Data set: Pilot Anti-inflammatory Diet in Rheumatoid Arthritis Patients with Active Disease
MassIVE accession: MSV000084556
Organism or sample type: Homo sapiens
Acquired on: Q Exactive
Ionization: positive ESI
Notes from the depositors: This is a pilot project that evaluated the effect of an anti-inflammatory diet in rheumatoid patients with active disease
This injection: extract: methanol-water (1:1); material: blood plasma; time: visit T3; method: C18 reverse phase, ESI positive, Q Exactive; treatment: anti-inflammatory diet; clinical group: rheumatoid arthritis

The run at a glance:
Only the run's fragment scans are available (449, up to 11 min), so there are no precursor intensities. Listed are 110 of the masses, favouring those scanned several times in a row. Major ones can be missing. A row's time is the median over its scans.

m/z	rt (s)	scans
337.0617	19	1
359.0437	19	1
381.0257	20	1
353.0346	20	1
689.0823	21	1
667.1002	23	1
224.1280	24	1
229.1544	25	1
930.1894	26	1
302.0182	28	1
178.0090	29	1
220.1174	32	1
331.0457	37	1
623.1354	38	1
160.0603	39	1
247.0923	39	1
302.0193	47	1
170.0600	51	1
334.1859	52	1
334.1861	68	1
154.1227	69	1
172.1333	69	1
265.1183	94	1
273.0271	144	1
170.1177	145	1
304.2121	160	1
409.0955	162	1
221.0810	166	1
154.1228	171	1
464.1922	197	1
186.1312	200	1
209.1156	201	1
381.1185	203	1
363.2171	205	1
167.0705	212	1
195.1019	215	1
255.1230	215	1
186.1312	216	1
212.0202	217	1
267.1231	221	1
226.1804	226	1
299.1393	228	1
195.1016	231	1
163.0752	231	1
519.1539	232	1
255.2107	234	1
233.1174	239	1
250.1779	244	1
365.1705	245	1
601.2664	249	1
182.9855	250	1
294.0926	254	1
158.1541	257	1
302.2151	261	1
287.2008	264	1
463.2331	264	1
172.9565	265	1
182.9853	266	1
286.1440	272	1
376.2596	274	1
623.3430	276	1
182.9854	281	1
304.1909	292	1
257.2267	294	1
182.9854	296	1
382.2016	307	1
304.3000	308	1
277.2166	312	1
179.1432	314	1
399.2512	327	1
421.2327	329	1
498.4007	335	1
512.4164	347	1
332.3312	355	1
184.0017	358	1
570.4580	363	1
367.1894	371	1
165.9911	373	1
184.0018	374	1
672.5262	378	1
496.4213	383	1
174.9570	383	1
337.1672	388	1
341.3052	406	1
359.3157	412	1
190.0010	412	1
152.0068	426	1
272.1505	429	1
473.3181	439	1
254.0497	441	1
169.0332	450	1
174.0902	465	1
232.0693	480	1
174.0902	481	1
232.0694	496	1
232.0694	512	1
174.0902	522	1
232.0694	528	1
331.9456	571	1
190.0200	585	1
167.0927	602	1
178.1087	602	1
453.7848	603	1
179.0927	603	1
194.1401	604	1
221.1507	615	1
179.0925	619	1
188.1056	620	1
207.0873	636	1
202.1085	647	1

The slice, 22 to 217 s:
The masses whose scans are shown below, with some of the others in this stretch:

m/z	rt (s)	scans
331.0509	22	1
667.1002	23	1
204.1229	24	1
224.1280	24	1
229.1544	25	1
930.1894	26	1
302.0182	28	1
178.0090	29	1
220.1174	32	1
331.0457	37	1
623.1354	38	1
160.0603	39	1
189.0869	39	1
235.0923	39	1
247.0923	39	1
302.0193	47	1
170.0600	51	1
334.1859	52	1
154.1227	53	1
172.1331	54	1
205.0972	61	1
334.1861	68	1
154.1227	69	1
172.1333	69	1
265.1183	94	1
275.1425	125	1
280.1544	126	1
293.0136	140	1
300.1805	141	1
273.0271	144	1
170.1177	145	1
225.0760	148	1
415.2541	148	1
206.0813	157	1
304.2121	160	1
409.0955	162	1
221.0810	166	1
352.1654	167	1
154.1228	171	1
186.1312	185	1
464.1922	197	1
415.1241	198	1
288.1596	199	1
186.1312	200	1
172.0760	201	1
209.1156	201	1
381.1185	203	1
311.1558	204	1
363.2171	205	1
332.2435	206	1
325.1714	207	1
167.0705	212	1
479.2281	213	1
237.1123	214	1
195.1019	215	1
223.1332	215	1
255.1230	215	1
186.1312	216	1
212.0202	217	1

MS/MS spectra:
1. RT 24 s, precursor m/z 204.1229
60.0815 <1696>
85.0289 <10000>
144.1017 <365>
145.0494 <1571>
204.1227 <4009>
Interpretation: Composition C9H18NO4+; not identified further.
Annotated peaks:
  204.1227 C9H18NO4+ precursor
  145.0494 C6H9O4+
  85.0289 C4H5O2+
  60.0815 C3H10N+

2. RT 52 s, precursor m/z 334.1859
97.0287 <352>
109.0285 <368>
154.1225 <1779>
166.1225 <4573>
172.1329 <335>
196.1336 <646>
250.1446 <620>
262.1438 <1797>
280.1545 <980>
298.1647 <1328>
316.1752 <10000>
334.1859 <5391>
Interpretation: Ion C15H28NO7+, likely [M+H]+ of C15H27NO7; structure open.
Annotated peaks:
  334.1859 C15H28NO7+ precursor
  316.1752 C15H26NO6+
  298.1647 C15H24NO5+
  280.1545 C15H22NO4+
  262.1438 C15H20NO3+
  250.1446 C14H20NO3+
  196.1336 C11H18NO2+
  166.1225 C10H16NO+
  154.1225 C9H16NO+

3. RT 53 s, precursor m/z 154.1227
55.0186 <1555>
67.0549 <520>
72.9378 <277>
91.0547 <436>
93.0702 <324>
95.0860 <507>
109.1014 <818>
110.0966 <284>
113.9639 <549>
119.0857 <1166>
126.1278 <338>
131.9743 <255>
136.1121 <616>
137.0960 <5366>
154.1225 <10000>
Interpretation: Composition C9H16NO+; not identified further.
Annotated peaks:
  154.1225 C9H16NO+ precursor
  137.0960 C9H13O+
  136.1121 C9H14N+
  126.1278 C8H16N+
  119.0857 C9H11+
  110.0966 C7H12N+
  109.1014 C8H13+
  95.0860 C7H11+
  93.0702 C7H9+
  91.0547 C7H7+
  67.0549 C5H7+
  55.0186 C3H3O+

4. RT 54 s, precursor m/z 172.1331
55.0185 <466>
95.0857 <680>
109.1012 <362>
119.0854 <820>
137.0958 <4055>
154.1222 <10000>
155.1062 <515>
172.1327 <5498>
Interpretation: C9H17NO2, seen as [M+H]+. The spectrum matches gabapentin, NCC1(CC(=O)O)CCCCC1 (MSI level 2).
Annotated peaks:
  172.1327 C9H18NO2+ precursor
  155.1062 C9H15O2+
  154.1222 C9H16NO+
  137.0958 C9H13O+
  119.0854 C9H11+
  109.1012 C8H13+
  95.0857 C7H11+
  55.0185 C3H3O+

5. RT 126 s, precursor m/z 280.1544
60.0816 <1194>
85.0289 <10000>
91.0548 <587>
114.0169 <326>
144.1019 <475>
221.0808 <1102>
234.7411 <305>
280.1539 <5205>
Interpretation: [M]+ of Phenylacetyl-carnitine (C15H22NO4); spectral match. C[N+](C)(C)CC(CC(=O)O)OC(=O)Cc1ccccc1.
Annotated peaks:
  280.1539 C15H22NO4+ precursor
  221.0808 C12H13O4+ (*CC(CC(=O)O)OC(=O)Cc1ccccc1)
  144.1019 C7H14NO2+
  91.0548 C7H7+ benzyl/tropylium
  85.0289 C4H5O2+ acylcarnitine marker
  60.0816 C3H10N+ protonated trimethylamine

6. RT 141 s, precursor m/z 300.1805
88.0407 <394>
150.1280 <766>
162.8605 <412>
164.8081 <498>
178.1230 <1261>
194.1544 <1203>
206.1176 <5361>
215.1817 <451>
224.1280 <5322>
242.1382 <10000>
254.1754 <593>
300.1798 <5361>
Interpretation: Composition C15H26NO5+; not identified further.
Annotated peaks:
  300.1798 C15H26NO5+ precursor
  254.1754 C14H24NO3+
  242.1382 C12H20NO4+
  224.1280 C12H18NO3+
  206.1176 C12H16NO2+
  194.1544 C12H20NO+
  178.1230 C11H16NO+
  150.1280 C10H16N+

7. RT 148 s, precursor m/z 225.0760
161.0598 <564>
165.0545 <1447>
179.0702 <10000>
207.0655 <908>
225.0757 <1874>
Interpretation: Ion C11H13O5+, likely [M+H]+ of C11H12O5; structure open.
Annotated peaks:
  225.0757 C11H13O5+ precursor
  207.0655 C11H11O4+
  179.0702 C10H11O3+
  165.0545 C9H9O3+
  161.0598 C10H9O2+

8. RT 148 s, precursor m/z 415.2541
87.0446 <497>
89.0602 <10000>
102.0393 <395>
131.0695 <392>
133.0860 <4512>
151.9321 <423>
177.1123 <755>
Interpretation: Best structure, with high confidence: Nonaethylene glycol, OCCOCCOCCOCCOCCOCCOCCOCCOCCO (C18H38O10, [M+H]+).
Structure candidates for C18H38O10 [M+H]+, most likely first:
  0.92 Nonaethylene glycol, OCCOCCOCCOCCOCCOCCOCCOCCOCCO
  0.08 not listed
Annotated peaks:
  177.1123 C8H17O4+ (*CCOCCOCCOCCO)
  133.0860 C6H13O3+ (*CCOCCOCCO)
  89.0602 C4H9O2+ (*CCOCCO)
  87.0446 C4H7O2+

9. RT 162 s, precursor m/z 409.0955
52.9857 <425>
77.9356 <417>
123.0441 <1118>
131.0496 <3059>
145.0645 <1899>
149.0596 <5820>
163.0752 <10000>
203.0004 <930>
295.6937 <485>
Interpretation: Composition C19H21O8S+; not identified further. Class: Diarylheptanoids.
Annotated peaks:
  203.0004 C7H7O5S+
  163.0752 C10H11O2+
  149.0596 C9H9O2+
  145.0645 C10H9O+
  131.0496 C9H7O+
  123.0441 C7H7O2+

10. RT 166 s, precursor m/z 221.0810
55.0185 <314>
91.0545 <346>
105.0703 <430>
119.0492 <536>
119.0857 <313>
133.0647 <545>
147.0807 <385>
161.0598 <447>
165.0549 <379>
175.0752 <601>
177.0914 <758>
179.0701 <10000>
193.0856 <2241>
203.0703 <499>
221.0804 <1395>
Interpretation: Composition C12H13O4+; not identified further.
Annotated peaks:
  221.0804 C12H13O4+ precursor
  203.0703 C12H11O3+
  193.0856 C11H13O3+
  179.0701 C10H11O3+
  177.0914 C11H13O2+
  175.0752 C11H11O2+
  161.0598 C10H9O2+
  133.0647 C9H9O+
  119.0492 C8H7O+
  105.0703 C8H9+

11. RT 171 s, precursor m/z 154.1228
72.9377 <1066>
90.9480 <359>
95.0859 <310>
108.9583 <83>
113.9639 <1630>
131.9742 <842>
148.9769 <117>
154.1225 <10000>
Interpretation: Tentative composition C9H16NO+. Possibly formed in the source.

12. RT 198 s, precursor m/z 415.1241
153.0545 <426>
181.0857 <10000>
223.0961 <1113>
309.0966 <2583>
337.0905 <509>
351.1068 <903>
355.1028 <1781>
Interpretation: Tentative composition C18H23O11+.
Annotated peaks:
  355.1028 C16H19O9+
  351.1068 C17H19O8+
  309.0966 C15H17O7+
  223.0961 C12H15O4+
  181.0857 C10H13O3+
  153.0545 C8H9O3+

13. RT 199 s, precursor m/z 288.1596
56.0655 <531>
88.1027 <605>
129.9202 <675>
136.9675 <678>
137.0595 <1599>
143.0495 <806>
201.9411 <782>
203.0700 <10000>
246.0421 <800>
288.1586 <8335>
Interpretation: Composition C17H22NO3+; not identified further. Class: Phenols.
Annotated peaks:
  288.1586 C17H22NO3+ precursor
  203.0700 C12H11O3+
  143.0495 C10H7O+
  137.0595 C8H9O2+

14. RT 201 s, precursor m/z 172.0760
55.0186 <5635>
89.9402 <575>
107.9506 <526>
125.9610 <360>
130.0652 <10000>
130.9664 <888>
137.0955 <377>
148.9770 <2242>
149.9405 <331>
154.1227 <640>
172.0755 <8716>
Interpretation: [M+H-H2O]+ of C11H11NO2; best candidate, uncertain: Indole-3-propionic acid, O=C(O)CCc1c[nH]c2ccccc12.
Structure candidates for C11H11NO2 [M+H-H2O]+, most likely first:
  0.55 Indole-3-propionic acid, O=C(O)CCc1c[nH]c2ccccc12
  0.45 not listed
Annotated peaks:
  172.0755 C11H10NO+ precursor
  130.0652 C9H8N+
  55.0186 C3H3O+

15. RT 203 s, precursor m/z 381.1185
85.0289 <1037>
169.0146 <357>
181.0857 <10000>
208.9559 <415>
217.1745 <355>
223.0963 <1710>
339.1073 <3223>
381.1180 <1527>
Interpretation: Precursor ion composition C18H21O9+; no structure assigned.
Annotated peaks:
  381.1180 C18H21O9+ precursor
  339.1073 C16H19O8+
  223.0963 C12H15O4+
  181.0857 C10H13O3+
  85.0289 C4H5O2+

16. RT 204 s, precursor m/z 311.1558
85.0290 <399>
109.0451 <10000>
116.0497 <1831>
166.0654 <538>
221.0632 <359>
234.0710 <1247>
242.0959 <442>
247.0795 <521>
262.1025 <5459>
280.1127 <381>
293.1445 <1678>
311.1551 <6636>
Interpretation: [M+H]+ of C19H19FN2O. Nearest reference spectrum N-desmethyl-citalopram, CNCCCC1(c2ccc(F)cc2)OCc2cc(C#N)ccc21; the fit is partial, so an isomer is as likely.
Annotated peaks:
  311.1551 C19H20FN2O+ precursor
  293.1445 C19H18FN2+
  262.1025 C18H13FN+
  234.0710 C16H9FN+
  109.0451 C7H6F+

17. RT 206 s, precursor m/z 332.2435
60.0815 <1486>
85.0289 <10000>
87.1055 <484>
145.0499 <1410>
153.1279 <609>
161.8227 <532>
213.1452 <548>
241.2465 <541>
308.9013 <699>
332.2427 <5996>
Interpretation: [M+H]+ of CAR 10:0;O, C17H33NO5 (rule-based lipid annotation).
Annotated peaks:
  332.2427 C17H34NO5+ precursor
  153.1279 C10H17O+
  145.0499 C6H9O4+
  85.0289 C4H5O2+
  60.0815 C3H10N+

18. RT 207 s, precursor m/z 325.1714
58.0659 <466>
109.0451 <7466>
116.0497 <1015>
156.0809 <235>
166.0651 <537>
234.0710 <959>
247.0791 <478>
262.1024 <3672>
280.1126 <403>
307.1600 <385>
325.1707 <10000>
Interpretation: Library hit: Citalopram; C20H21FN2O; [M+H]+; CN(C)CCCC1(c2ccc(F)cc2)OCc2cc(C#N)ccc21.
Annotated peaks:
  325.1707 C20H22FN2O+ precursor
  307.1600 C20H20FN2+
  280.1126 C18H15FNO+
  262.1024 C18H13FN+
  166.0651 C12H8N+
  156.0809 C11H10N+
  116.0497 C8H6N+
  109.0451 C7H6F+ fluorobenzyl
  58.0659 C3H8N+ dimethyliminium

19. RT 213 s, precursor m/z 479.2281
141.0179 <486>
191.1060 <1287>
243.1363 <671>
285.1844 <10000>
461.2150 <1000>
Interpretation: Composition C25H35O9+; not identified further.
Structure candidates for C25H34O9 [M+H]+, most likely first:
  0.22 4-methoxy-17beta-estradiol 3-O-(beta-glucuronate), COc1c(OC2OC(C(=O)O)C(O)C(O)C2O)ccc2c1CCC1C2CCC2(C)C(O)CCC12
  0.04 2-methoxy-17beta-estradiol 3-O-(beta-glucuronate), COc1cc2c(cc1OC1OC(C(=O)O)C(O)C(O)C1O)CCC1C2CCC2(C)C(O)CCC12
  0.74 not listed
Annotated peaks:
  285.1844 C19H25O2+
  191.1060 C12H15O2+
  141.0179 C6H5O4+

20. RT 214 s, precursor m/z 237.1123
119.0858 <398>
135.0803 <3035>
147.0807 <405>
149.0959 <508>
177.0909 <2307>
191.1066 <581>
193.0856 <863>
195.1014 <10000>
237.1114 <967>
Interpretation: Ion C13H17O4+, likely [M+H]+ of C13H16O4; structure open.
Annotated peaks:
  237.1114 C13H17O4+ precursor
  195.1014 C11H15O3+
  193.0856 C11H13O3+
  191.1066 C12H15O2+
  177.0909 C11H13O2+
  149.0959 C10H13O+
  147.0807 C10H11O+
  135.0803 C9H11O+

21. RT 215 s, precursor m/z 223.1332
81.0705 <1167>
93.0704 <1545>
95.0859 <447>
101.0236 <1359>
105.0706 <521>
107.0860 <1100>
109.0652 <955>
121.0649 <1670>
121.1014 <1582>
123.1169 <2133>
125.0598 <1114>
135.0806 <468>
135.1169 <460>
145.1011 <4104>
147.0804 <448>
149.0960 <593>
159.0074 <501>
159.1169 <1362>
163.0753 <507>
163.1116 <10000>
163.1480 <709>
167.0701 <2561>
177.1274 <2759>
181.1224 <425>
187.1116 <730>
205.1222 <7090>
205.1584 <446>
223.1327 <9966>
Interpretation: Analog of Terrecyclic Acid (C=C1C(=O)CC2C3CCC(C(=O)O)C12CC3(C)C); mass difference -26.0157, -C2H2. (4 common, 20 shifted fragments) Ion C13H19O3+, neutral C13H18O3. The scaffold is a hypothesis.
Annotated peaks:
  223.1327 C13H19O3+ precursor
  205.1222 C13H17O2+
  187.1116 C13H15O+
  181.1224 C11H17O2+
  177.1274 C12H17O+
  167.0701 C9H11O3+
  163.1116 C11H15O+
  159.1169 C12H15+
  149.0960 C10H13O+
  147.0804 C10H11O+
  145.1011 C11H13+
  135.1169 C10H15+
  135.0806 C9H11O+
  125.0598 C7H9O2+
  121.1014 C9H13+
  121.0649 C8H9O+
  109.0652 C7H9O+
  107.0860 C8H11+
  105.0706 C8H9+
  95.0859 C7H11+
  93.0704 C7H9+
  81.0705 C6H9+

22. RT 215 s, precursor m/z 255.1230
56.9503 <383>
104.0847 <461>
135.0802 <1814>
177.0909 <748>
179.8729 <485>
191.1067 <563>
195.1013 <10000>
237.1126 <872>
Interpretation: Ion C13H19O5+, likely [M+H]+ of C13H18O5; structure open.
Structure candidates for C13H18O5 [M+H]+, most likely first:
  0.49 3,4-dimethyl-5-carboxyethyl-2-furanbutanoic acid, Cc1c(CCCC(=O)O)oc(CCC(=O)O)c1C
  0.11 4-methyl-5-carboxyethyl-2-furanpentanoic acid, Cc1cc(CCCCC(=O)O)oc1CCC(=O)O
  0.40 not listed
Annotated peaks:
  237.1126 C13H17O4+
  195.1013 C11H15O3+
  191.1067 C12H15O2+
  177.0909 C11H13O2+
  135.0802 C9H11O+

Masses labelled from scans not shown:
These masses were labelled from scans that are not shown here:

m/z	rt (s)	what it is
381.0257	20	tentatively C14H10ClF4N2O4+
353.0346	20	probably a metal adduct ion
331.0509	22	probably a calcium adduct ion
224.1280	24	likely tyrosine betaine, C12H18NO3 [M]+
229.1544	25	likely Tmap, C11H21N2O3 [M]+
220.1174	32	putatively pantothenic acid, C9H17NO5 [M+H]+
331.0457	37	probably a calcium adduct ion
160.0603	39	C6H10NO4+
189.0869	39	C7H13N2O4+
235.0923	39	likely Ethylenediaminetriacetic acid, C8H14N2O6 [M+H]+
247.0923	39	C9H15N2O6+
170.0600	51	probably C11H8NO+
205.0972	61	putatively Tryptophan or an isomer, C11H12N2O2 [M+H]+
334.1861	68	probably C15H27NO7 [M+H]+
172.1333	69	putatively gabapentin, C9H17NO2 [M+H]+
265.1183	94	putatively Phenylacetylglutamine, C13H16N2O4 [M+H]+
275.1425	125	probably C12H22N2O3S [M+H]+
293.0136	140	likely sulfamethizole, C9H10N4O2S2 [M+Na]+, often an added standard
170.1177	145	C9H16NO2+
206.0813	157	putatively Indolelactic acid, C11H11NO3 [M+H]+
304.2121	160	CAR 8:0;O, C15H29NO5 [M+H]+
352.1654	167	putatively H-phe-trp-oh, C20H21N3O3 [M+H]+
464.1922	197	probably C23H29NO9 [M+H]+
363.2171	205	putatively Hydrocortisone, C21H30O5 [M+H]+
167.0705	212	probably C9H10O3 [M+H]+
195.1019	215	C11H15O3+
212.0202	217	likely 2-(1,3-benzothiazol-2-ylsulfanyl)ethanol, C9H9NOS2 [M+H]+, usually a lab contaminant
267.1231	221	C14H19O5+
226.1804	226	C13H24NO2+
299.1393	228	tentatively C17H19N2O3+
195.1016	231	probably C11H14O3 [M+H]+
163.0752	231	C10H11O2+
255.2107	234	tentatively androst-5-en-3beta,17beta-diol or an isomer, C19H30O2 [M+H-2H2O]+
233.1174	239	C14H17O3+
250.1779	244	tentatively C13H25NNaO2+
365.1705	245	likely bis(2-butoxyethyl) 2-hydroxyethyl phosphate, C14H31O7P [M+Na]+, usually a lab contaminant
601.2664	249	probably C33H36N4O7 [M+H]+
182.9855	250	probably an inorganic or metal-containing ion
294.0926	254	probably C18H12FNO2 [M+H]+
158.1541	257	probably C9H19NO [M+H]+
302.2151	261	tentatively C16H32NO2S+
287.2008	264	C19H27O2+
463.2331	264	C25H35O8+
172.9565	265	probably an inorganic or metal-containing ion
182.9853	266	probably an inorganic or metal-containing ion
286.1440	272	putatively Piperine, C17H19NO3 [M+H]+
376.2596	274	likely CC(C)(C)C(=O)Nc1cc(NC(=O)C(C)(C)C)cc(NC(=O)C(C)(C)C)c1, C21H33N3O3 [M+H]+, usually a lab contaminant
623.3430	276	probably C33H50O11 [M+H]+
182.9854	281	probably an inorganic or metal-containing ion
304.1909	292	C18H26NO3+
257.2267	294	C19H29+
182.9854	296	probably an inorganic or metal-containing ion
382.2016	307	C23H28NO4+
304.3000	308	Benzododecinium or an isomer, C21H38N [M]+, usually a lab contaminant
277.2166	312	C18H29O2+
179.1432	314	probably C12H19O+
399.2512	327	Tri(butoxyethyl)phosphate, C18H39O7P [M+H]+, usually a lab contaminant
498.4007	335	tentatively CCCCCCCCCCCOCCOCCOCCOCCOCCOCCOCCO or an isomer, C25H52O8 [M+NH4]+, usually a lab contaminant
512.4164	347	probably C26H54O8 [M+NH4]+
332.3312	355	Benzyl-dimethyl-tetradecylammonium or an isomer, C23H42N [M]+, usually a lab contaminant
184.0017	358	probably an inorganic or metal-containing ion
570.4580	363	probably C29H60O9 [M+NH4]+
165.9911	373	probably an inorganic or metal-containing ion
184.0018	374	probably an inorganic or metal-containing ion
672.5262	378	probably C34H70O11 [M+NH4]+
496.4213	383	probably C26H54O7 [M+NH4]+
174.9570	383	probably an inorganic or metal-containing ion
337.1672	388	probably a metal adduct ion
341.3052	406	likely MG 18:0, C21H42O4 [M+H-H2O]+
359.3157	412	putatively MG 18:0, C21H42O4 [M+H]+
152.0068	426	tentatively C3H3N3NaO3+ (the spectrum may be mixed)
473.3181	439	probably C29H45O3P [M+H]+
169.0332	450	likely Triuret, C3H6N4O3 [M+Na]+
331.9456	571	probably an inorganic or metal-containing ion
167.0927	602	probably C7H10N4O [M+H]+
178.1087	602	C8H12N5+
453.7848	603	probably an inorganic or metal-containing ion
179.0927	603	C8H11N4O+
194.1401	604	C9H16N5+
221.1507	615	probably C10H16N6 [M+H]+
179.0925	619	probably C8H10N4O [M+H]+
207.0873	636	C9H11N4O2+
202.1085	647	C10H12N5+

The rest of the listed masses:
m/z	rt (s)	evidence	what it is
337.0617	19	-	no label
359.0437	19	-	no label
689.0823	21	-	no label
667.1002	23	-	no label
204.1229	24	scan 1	C9H18NO4+
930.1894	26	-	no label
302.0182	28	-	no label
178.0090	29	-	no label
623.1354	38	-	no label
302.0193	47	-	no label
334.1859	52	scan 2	probably C15H27NO7 [M+H]+
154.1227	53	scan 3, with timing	probably [M+H-H2O]+ of the molecule that gives 172.1331 (putatively gabapentin)
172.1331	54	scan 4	putatively gabapentin, C9H17NO2 [M+H]+
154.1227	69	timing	probably [M+H-H2O]+ of the molecule that gives 172.1333 (putatively gabapentin)
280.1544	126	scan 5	putatively Phenylacetyl-carnitine, C15H22NO4 [M]+
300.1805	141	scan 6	C15H26NO5+
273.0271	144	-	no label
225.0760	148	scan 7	probably C11H12O5 [M+H]+
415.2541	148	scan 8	Nonaethylene glycol, C18H38O10 [M+H]+, usually a lab contaminant
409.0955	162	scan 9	C19H21O8S+
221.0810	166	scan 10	C12H13O4+
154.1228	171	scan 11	tentatively C9H16NO+
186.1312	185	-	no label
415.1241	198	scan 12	tentatively C18H23O11+
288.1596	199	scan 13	C17H22NO3+
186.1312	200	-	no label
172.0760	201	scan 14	tentatively Indole-3-propionic acid, C11H11NO2 [M+H-H2O]+
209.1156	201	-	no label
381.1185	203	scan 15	C18H21O9+
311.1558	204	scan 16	tentatively N-desmethyl-citalopram or an isomer, C19H19FN2O [M+H]+
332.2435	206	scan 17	CAR 10:0;O, C17H33NO5 [M+H]+
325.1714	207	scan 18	putatively Citalopram, C20H21FN2O [M+H]+
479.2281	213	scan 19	C25H35O9+
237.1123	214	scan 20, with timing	probably [M+H-H2O]+ of the molecule that gives 255.1230 (C13H18O5)
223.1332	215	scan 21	C13H19O3+
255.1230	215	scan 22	probably C13H18O5 [M+H]+
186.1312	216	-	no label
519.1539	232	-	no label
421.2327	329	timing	probably [M+Na]+ of the molecule that gives 399.2512 (Tri(butoxyethyl)phosphate), usually a lab contaminant
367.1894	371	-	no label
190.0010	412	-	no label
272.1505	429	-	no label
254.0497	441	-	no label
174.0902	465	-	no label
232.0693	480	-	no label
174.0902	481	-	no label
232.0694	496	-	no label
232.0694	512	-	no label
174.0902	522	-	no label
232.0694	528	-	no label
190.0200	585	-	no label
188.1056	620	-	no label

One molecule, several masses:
- At 54 s, 2 masses probably come from one molecule, putatively gabapentin (C9H17NO2): 172.1331 [M+H]+ and 154.1227 [M+H-H2O]+.
- At 69 s, 2 masses probably come from one molecule, putatively gabapentin (C9H17NO2): 172.1333 [M+H]+ and 154.1227 [M+H-H2O]+.
- At 215 s, 2 masses probably come from one molecule, C13H18O5: 255.1230 [M+H]+ and 237.1123 [M+H-H2O]+.
- At 327 s, 2 masses probably come from one molecule, Tri(butoxyethyl)phosphate (C18H39O7P), usually a lab contaminant: 399.2512 [M+H]+ and 421.2327 [M+Na]+.